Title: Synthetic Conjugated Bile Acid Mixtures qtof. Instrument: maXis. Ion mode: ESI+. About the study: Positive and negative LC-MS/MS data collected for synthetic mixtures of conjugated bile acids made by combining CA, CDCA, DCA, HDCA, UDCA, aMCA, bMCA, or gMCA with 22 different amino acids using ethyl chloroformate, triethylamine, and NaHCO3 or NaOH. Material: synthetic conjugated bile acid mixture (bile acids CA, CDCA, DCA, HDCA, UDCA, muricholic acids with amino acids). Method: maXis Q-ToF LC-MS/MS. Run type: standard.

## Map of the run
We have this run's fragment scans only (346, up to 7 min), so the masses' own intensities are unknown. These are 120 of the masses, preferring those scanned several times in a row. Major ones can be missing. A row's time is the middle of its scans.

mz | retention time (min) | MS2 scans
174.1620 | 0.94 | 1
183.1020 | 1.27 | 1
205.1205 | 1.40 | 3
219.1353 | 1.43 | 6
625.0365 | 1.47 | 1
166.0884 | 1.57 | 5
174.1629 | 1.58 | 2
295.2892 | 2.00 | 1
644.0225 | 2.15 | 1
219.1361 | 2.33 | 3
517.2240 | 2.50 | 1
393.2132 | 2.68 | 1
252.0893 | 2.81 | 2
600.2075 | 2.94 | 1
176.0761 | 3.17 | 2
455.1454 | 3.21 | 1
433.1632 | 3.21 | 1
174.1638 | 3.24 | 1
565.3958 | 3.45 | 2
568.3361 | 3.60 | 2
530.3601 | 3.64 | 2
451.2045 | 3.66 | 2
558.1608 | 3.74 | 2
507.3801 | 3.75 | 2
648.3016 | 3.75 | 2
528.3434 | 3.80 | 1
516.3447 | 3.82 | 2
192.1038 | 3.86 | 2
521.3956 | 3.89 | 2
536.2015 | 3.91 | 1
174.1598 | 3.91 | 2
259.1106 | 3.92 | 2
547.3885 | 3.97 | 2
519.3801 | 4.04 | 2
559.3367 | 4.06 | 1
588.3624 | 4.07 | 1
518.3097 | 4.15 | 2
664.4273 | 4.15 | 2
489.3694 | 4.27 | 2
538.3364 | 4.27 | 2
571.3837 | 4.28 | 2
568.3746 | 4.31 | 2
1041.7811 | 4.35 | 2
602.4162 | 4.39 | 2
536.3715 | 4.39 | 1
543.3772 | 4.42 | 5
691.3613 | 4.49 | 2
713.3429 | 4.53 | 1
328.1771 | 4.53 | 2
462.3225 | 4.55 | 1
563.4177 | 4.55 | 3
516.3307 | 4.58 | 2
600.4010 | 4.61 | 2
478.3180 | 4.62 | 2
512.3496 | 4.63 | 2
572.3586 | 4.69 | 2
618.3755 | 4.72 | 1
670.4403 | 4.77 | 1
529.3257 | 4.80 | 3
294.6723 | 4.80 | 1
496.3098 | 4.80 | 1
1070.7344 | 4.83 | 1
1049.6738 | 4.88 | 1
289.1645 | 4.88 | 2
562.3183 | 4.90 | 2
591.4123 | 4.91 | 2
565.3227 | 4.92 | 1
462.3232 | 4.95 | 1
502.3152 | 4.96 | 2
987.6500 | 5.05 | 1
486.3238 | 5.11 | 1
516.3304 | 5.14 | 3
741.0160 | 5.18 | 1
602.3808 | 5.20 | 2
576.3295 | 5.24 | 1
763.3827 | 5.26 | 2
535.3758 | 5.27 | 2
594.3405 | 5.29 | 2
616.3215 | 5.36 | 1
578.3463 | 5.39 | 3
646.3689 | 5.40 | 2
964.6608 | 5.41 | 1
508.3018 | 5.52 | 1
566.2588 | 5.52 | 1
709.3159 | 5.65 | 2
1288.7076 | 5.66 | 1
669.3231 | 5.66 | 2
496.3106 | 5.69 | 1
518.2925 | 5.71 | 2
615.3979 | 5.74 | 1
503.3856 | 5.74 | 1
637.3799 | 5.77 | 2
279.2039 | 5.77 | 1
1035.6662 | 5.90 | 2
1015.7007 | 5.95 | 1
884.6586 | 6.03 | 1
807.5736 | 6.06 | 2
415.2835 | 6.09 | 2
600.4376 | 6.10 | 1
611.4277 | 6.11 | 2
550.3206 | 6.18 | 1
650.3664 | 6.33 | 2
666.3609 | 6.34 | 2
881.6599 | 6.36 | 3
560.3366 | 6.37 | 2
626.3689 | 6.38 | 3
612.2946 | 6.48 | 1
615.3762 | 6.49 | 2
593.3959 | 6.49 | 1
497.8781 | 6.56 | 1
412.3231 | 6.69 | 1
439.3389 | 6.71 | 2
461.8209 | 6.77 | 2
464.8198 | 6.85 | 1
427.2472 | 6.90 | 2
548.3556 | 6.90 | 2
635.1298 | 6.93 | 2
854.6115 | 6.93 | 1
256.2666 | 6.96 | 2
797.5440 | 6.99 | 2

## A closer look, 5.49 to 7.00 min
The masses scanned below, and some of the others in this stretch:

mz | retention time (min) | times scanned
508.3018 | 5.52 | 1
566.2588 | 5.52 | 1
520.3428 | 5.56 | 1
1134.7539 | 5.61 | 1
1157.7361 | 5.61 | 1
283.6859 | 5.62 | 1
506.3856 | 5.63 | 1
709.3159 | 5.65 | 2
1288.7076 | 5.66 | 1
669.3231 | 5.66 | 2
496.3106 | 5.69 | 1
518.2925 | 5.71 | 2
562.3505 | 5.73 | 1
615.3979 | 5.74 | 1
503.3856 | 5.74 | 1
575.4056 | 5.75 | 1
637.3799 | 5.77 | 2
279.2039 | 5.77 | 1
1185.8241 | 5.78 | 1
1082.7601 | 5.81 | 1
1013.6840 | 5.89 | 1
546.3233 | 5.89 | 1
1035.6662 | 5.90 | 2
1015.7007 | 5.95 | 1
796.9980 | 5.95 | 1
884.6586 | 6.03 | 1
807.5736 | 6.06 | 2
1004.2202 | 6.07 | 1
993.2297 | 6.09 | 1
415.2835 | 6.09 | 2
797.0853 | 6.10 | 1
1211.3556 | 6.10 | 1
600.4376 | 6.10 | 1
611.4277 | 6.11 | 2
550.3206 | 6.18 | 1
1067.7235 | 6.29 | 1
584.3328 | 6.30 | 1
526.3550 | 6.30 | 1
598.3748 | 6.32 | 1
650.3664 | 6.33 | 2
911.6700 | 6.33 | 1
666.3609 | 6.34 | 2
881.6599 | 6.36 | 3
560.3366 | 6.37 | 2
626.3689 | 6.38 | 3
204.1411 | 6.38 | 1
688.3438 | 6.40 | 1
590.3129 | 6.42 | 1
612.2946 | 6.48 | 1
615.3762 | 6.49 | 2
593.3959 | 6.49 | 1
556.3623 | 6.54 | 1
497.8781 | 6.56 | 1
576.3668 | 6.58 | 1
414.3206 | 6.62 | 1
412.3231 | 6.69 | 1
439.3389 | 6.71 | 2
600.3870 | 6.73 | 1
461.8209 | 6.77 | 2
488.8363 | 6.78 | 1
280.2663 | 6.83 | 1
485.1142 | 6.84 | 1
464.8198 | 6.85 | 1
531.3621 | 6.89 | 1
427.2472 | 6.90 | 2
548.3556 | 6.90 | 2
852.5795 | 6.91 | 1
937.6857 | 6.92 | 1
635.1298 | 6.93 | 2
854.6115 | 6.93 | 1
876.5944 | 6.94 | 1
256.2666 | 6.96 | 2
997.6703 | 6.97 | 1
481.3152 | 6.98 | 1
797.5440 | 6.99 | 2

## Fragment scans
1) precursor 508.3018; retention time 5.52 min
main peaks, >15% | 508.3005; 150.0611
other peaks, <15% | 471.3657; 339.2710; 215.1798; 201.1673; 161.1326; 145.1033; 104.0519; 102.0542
Small ions: 161.1326 C12H17+, 102.0542 C4H8NO2+.

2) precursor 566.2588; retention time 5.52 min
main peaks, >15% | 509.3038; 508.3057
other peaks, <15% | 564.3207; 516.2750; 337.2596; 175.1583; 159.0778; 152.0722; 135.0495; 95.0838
Small ions: 152.0722 C8H10NO2+.

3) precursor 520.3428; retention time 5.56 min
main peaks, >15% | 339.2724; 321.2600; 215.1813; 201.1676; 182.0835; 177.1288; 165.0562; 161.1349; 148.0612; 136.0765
Likely formula C33H49NO6 ([M+H-2H2O]+, ion C33H46NO4+). Class: Steroids and steroid derivatives.
Peaks:
  136.0765 C8H10NO+
  148.0612 C5H10NO4+
  165.0562 C9H9O3+
  177.1288 C12H17O+
  215.1813 C16H23+
  321.2600 C24H33+
Ranked candidates for C33H49NO6 [M+H-2H2O]+:
  Tyr-HDCA, CC(CCC(=O)NC(Cc1ccc(O)cc1)C(=O)O)C1CCC2C3CC(O)C4CC(O)CCC4(C)C3CCC12C (in silico), p=21%
  Tyr-CDCA, CC(CCC(=O)NC(Cc1ccc(O)cc1)C(=O)O)C1CCC2C3C(O)CC4CC(O)CCC4(C)C3CCC12C, p=6%
  other, p=73%

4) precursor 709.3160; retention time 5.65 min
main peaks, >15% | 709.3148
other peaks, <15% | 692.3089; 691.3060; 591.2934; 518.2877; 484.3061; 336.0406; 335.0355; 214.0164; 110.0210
Losses from the precursor: H2O to 691.3060. Ranked ion formulas (unconfirmed): C29H49N4O16+, score 0.15.

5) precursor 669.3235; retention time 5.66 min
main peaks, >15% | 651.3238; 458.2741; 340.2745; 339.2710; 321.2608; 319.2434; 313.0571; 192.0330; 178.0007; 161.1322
Not annotated.

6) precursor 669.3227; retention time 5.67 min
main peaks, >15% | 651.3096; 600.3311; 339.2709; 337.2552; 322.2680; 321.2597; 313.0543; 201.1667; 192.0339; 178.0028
Unknown.

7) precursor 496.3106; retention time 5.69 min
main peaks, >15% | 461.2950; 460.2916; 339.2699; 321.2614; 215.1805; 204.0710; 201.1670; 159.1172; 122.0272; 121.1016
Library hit: Cys-UDCA; C27H45NO5S; [M+H]+; CC(CCC(=O)NC(CS)C(=O)O)C1CCC2C3C(O)CC4CC(O)CCC4(C)C3CCC12C. The isomer Cys-HDCA (CC(CCC(=O)NC(CS)C(=O)O)C1CCC2C3CC(O)C4CC(O)CCC4(C)C3CCC12C) fits about as well.
Peaks:
  121.1016 C9H13+
  122.0272 C3H8NO2S+
  159.1172 C12H15+
  201.1670 C12H25S+
  215.1805 C16H23+
  321.2614 C21H37S+
  460.2916 C27H42NO3S+ loss of 2 H2O
  461.2950 C27H43NO3S+•

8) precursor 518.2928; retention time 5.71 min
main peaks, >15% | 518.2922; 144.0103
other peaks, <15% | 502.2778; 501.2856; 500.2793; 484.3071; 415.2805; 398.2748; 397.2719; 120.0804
Comes out with scan 7, and together they fit one molecule, C27H45NO5S, as [M+H]+ there and [M+Na]+ here. The ion is then C27H45NNaO5S+.
Peaks:
  120.0804 C8H10N+
  144.0103 C3H7NNaO2S+
  397.2719 C24H38NaO3+
  415.2805 C24H40NaO4+
  484.3071 C27H43NNaO5+ loss of H2S
  500.2793 C27H43NNaO4S+ loss of H2O
  518.2922 C27H45NNaO5S+ precursor

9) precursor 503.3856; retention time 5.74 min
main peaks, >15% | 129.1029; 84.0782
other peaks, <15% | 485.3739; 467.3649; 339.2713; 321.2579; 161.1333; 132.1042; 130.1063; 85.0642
Likely formula C30H50N2O4 ([M+H]+, ion C30H51N2O4+).
Peaks:
  85.0642 C5H9O+
  129.1029 C6H13N2O+
  161.1333 C12H17+
  467.3649 C30H47N2O2+ loss of 2 H2O
  485.3739 C30H49N2O3+ loss of H2O

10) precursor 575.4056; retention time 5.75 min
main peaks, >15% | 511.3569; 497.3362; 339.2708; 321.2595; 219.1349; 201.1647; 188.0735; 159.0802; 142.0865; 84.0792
Tentative composition C33H55N2O6+.
Peaks:
  142.0865 C7H12NO2+
  159.0802 C11H11O+
  201.1647 C15H21+
  219.1349 C9H19N2O4+
  321.2595 C24H33+
  497.3362 C30H45N2O4+
  511.3569 C31H47N2O4+

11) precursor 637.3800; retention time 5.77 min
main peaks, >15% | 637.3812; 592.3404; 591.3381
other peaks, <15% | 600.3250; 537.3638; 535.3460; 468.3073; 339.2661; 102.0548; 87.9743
Losses from the precursor: C2H6O to 591.3381. Small ions: 102.0548 C4H8NO2+.

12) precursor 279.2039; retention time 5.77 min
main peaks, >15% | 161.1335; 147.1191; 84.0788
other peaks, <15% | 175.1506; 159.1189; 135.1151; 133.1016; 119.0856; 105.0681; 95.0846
Unassigned.

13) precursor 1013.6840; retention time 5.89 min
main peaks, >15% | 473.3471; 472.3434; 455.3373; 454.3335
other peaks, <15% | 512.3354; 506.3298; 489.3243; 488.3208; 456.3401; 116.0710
C28H46N2O6, seen as [2M+H]+. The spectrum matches Asn-UDCA, CC(CCC(=O)NC(CC(N)=O)C(=O)O)C1CCC2C3C(O)CC4CC(O)CCC4(C)C3CCC12C (MSI level 2).
Peaks:
  116.0710 C5H10NO2+
  454.3335 C29H44NO3+
  472.3434 C29H46NO4+
  506.3298 C32H44NO4+

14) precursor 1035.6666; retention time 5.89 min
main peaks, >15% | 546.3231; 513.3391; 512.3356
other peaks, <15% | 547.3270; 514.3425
Elutes with scan 13, and together they fit one molecule, C28H46N2O6, as [2M+H]+ there and [2M+Na]+ here. That would make the ion C56H92N4NaO12+.

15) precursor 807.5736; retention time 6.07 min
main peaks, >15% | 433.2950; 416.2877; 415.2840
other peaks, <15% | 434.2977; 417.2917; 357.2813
The ion is C48H80NaO8+. Class: Steroids and steroid derivatives.
Peaks:
  357.2813 C24H37O2+

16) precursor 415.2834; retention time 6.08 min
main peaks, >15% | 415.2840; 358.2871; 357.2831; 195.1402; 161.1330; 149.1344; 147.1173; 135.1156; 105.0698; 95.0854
Tentative composition C24H40NaO4+. A better scan would help confirm this.

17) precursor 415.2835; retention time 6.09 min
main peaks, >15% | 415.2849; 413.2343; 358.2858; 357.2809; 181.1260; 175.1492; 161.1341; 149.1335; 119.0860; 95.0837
Likely formula C24H40O4 ([M+Na]+, ion C24H40NaO4+). Class: Steroids and steroid derivatives.
Peaks:
  119.0860 C9H11+
  149.1335 C11H17+
  175.1492 C13H19+
  357.2809 C24H37O2+
  415.2849 C24H40NaO4+ precursor
Ranked candidates for C24H40O4 [M+Na]+:
  1beta,3alpha-Dihydroxy-5beta-cholan-24-oic Acid, CC(CCC(=O)O)C1CCC2C3CCC4CC(O)CC(O)C4(C)C3CCC12C, p=7%
  CC(CCC(=O)O)C1CCC2C3CCC4CC(O)CCC4(C)C3C(O)CC12C, p=6%
  ChenoDeoxyCholic acid, CC(CCC(=O)O)C1CCC2C3C(O)CC4CC(O)CCC4(C)C3CCC12C, p=6%
  Hyodeoxycholic acid, CC(CCC(=O)O)C1CCC2C3CC(O)C4CC(O)CCC4(C)C3CCC12C, p=4%
  other, p=77%

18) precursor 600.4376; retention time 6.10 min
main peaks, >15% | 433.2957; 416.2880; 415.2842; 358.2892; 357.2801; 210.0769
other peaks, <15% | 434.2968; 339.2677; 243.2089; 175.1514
Unassigned.

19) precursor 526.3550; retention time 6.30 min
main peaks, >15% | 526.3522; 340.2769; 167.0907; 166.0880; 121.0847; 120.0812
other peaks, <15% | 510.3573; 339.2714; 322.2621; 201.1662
Small ions: 120.0812 C8H10N+. Possible markers: 120.0812 (phenylalanine immonium).

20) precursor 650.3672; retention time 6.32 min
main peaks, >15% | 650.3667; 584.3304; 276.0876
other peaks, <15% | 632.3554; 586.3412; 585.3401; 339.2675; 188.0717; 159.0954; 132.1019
Losses from the precursor: H2O to 632.3554. Ranked ion formulas (unconfirmed): C33H52N3O10+, score 0.13.

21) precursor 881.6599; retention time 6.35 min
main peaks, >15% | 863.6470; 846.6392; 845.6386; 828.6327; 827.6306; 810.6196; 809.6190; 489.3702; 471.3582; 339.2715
Losses from the precursor: H2O to 863.6470, 2 H2O to 845.6386, 3 H2O to 827.6306.

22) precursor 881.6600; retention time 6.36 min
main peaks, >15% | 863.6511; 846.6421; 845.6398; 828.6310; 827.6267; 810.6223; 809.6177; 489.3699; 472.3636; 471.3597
Losses from the precursor: H2O to 863.6511, 2 H2O to 845.6398, 3 H2O to 827.6267.

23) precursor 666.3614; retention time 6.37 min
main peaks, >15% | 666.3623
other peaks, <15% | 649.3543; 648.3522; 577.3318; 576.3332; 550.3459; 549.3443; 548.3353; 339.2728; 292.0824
The ion is C36H53NNaO9+. Another ion of the same compound would help confirm this.
Peaks:
  292.0824 C14H14NO6+
  648.3522 C36H51NNaO8+ loss of H2O
  666.3623 C36H53NNaO9+ precursor

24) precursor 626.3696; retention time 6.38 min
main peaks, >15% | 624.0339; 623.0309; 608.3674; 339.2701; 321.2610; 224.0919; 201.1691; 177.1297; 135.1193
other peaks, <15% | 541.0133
Unassigned.

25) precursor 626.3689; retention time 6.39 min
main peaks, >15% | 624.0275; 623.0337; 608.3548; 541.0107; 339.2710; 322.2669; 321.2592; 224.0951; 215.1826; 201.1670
Not annotated.

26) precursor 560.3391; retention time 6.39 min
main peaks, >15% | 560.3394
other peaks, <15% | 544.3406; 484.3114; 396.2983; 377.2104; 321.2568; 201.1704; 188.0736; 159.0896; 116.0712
Small ions: 116.0712 C5H10NO2+.

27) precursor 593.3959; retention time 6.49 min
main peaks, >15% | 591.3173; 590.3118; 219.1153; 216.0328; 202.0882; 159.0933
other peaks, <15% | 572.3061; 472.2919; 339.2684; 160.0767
Tentatively COC(=O)C(Cc1c[nH]c2ccccc12)NC(=O)CCC(C)C1CCC2C3C(O)CC4CC(O)CCC4(C)C3CCC12C or a related isomer (C36H52N2O5, [M+H]+).

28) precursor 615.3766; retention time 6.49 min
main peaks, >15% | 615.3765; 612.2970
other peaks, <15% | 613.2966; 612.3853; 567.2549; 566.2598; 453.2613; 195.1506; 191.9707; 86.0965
Elutes with scan 27, and together they fit one molecule, C36H52N2O5, as [M+H]+ there and [M+Na]+ here. So this ion is probably C36H52N2NaO5+.

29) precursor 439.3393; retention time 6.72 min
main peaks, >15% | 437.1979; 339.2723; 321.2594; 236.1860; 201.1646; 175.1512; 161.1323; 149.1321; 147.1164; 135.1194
Small ions: 161.1323 C12H17+.

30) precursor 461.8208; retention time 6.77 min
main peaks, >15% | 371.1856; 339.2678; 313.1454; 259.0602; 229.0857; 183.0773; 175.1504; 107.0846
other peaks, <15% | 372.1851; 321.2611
Unknown.

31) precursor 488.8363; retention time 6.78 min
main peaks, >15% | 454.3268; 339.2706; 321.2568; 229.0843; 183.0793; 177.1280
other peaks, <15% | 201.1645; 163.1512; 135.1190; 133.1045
Unassigned.

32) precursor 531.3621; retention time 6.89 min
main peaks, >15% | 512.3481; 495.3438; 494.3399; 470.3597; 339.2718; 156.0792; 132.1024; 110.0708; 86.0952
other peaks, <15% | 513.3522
Ranked ion formulas (unconfirmed): C27H51N2O8+, score 0.11.

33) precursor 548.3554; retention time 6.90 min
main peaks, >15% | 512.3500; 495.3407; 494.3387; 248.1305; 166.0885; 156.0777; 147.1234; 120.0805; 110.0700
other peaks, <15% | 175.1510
Small ions: 147.1234 C5H15N4O+, 120.0805 C8H10N+. Possible markers: 120.0805 (phenylalanine immonium).

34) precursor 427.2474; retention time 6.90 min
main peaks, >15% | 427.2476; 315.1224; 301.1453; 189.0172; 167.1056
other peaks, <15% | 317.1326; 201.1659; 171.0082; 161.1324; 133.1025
Tentative composition C24H36NaO5+. A better scan would help confirm this.
Peaks:
  133.1025 C10H13+
  161.1324 C12H17+
  167.1056 C8H16NaO2+
  189.0172 C8H6NaO4+
  301.1453 C18H21O4+
  315.1224 C16H20NaO5+
  427.2476 C24H36NaO5+ precursor
Ranked candidates for C24H36O5 [M+Na]+:
  2-O-octanoyl 1-O-octyl benzene-1,2-dicarboxylate, CCCCCCCCOC(=O)c1ccccc1C(=O)OC(=O)CCCCCCC, p=16%
  other, p=84%

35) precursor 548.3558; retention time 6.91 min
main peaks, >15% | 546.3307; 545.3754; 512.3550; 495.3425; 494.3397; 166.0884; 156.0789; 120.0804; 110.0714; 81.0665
Unknown.

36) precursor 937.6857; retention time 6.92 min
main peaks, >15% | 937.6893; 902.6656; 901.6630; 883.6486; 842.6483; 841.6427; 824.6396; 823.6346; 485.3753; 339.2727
Losses from the precursor: 2 H2O to 901.6630.

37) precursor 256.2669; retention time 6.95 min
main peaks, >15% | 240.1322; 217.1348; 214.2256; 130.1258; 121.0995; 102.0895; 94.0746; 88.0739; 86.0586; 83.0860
No confident match or formula.

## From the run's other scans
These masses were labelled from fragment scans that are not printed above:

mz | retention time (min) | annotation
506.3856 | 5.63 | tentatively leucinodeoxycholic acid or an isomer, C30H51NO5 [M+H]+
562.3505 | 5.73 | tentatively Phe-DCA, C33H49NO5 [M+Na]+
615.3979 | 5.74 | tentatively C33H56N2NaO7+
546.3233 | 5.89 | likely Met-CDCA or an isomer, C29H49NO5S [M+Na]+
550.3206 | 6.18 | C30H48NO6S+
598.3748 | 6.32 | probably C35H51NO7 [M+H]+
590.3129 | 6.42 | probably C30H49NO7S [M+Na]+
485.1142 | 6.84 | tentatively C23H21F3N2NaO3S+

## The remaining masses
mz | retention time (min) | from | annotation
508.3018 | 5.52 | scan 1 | unknown
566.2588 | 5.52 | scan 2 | unknown
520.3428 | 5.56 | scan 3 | probably C33H49NO6 [M+H-2H2O]+
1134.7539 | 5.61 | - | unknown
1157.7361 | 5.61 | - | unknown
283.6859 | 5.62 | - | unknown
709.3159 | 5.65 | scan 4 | unknown
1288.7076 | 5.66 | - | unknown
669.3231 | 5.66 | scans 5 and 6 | unknown
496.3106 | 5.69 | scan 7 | putatively Cys-UDCA or an isomer, C27H45NO5S [M+H]+
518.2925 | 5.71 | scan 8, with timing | probably [M+Na]+ of the molecule that gives 496.3106 (putatively Cys-UDCA or an isomer)
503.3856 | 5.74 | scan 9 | probably C30H50N2O4 [M+H]+
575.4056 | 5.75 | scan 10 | tentatively C33H55N2O6+
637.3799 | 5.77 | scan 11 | unknown
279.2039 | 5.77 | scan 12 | unknown
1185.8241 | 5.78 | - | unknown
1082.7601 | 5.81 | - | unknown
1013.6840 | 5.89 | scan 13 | putatively Asn-UDCA, C28H46N2O6 [2M+H]+
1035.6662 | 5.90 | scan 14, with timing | probably [2M+Na]+ of the molecule that gives 1013.6840 (putatively Asn-UDCA)
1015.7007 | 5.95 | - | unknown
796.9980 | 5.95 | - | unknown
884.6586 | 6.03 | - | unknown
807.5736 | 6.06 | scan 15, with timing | probably [2M+Na]+ of the molecule that gives 415.2835 (C24H40O4)
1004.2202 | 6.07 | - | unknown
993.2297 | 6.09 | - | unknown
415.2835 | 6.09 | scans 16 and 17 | probably C24H40O4 [M+Na]+
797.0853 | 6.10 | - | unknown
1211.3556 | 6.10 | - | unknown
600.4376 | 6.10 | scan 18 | unknown
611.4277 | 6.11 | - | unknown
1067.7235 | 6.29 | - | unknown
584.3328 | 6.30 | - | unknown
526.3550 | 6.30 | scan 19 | unknown
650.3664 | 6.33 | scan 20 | unknown
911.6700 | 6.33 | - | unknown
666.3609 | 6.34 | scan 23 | probably C36H53NNaO9+
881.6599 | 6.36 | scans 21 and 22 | unknown
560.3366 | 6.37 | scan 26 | unknown
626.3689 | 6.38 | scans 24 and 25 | unknown
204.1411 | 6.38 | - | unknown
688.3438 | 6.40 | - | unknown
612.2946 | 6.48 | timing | probably [M+2Na-H]+ of the molecule that gives 590.3129 (C30H49NO7S)
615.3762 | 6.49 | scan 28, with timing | probably [M+Na]+ of the molecule that gives 593.3959 (C36H52N2O5)
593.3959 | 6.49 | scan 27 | tentatively COC(=O)C(Cc1c[nH]c2ccccc12)NC(=O)CCC(C)C1CCC2C3C(O)CC4CC(O)CCC4(C)C3CCC12C or an isomer, C36H52N2O5 [M+H]+
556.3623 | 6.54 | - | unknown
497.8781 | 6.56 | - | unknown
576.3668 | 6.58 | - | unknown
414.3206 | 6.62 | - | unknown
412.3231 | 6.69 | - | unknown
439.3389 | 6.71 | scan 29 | unknown
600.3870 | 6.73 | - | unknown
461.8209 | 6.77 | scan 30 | unknown
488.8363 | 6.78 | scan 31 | unknown
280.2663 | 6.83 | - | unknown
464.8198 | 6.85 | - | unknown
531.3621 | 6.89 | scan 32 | unknown
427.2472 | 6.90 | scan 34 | tentatively C24H36NaO5+
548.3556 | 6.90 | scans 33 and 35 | unknown
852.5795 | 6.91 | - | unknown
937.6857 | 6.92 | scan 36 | unknown
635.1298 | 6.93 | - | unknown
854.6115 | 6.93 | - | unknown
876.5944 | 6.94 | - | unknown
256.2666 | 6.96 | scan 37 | unknown
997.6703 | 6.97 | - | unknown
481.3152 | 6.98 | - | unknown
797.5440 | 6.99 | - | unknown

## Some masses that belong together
- At 5.69 min, 2 masses probably come from one molecule, putatively Cys-UDCA or an isomer (C27H45NO5S): 496.3106 [M+H]+ and 518.2925 [M+Na]+.
- At 5.89 min, 2 masses probably come from one molecule, putatively Asn-UDCA (C28H46N2O6): 1013.6840 [2M+H]+ and 1035.6662 [2M+Na]+.
- At 6.09 min, 2 masses probably come from one molecule, C24H40O4: 415.2835 [M+Na]+ and 807.5736 [2M+Na]+.
- At 6.42 min, 2 masses probably come from one molecule, C30H49NO7S: 590.3129 [M+Na]+ and 612.2946 [M+2Na-H]+.
- At 6.49 min, 2 masses probably come from one molecule, tentatively COC(=O)C(Cc1c[nH]c2ccccc12)NC(=O)CCC(C)C1CCC2C3C(O)CC4CC(O)CCC4(C)C3CCC12C or an isomer (C36H52N2O5): 593.3959 [M+H]+ and 615.3762 [M+Na]+.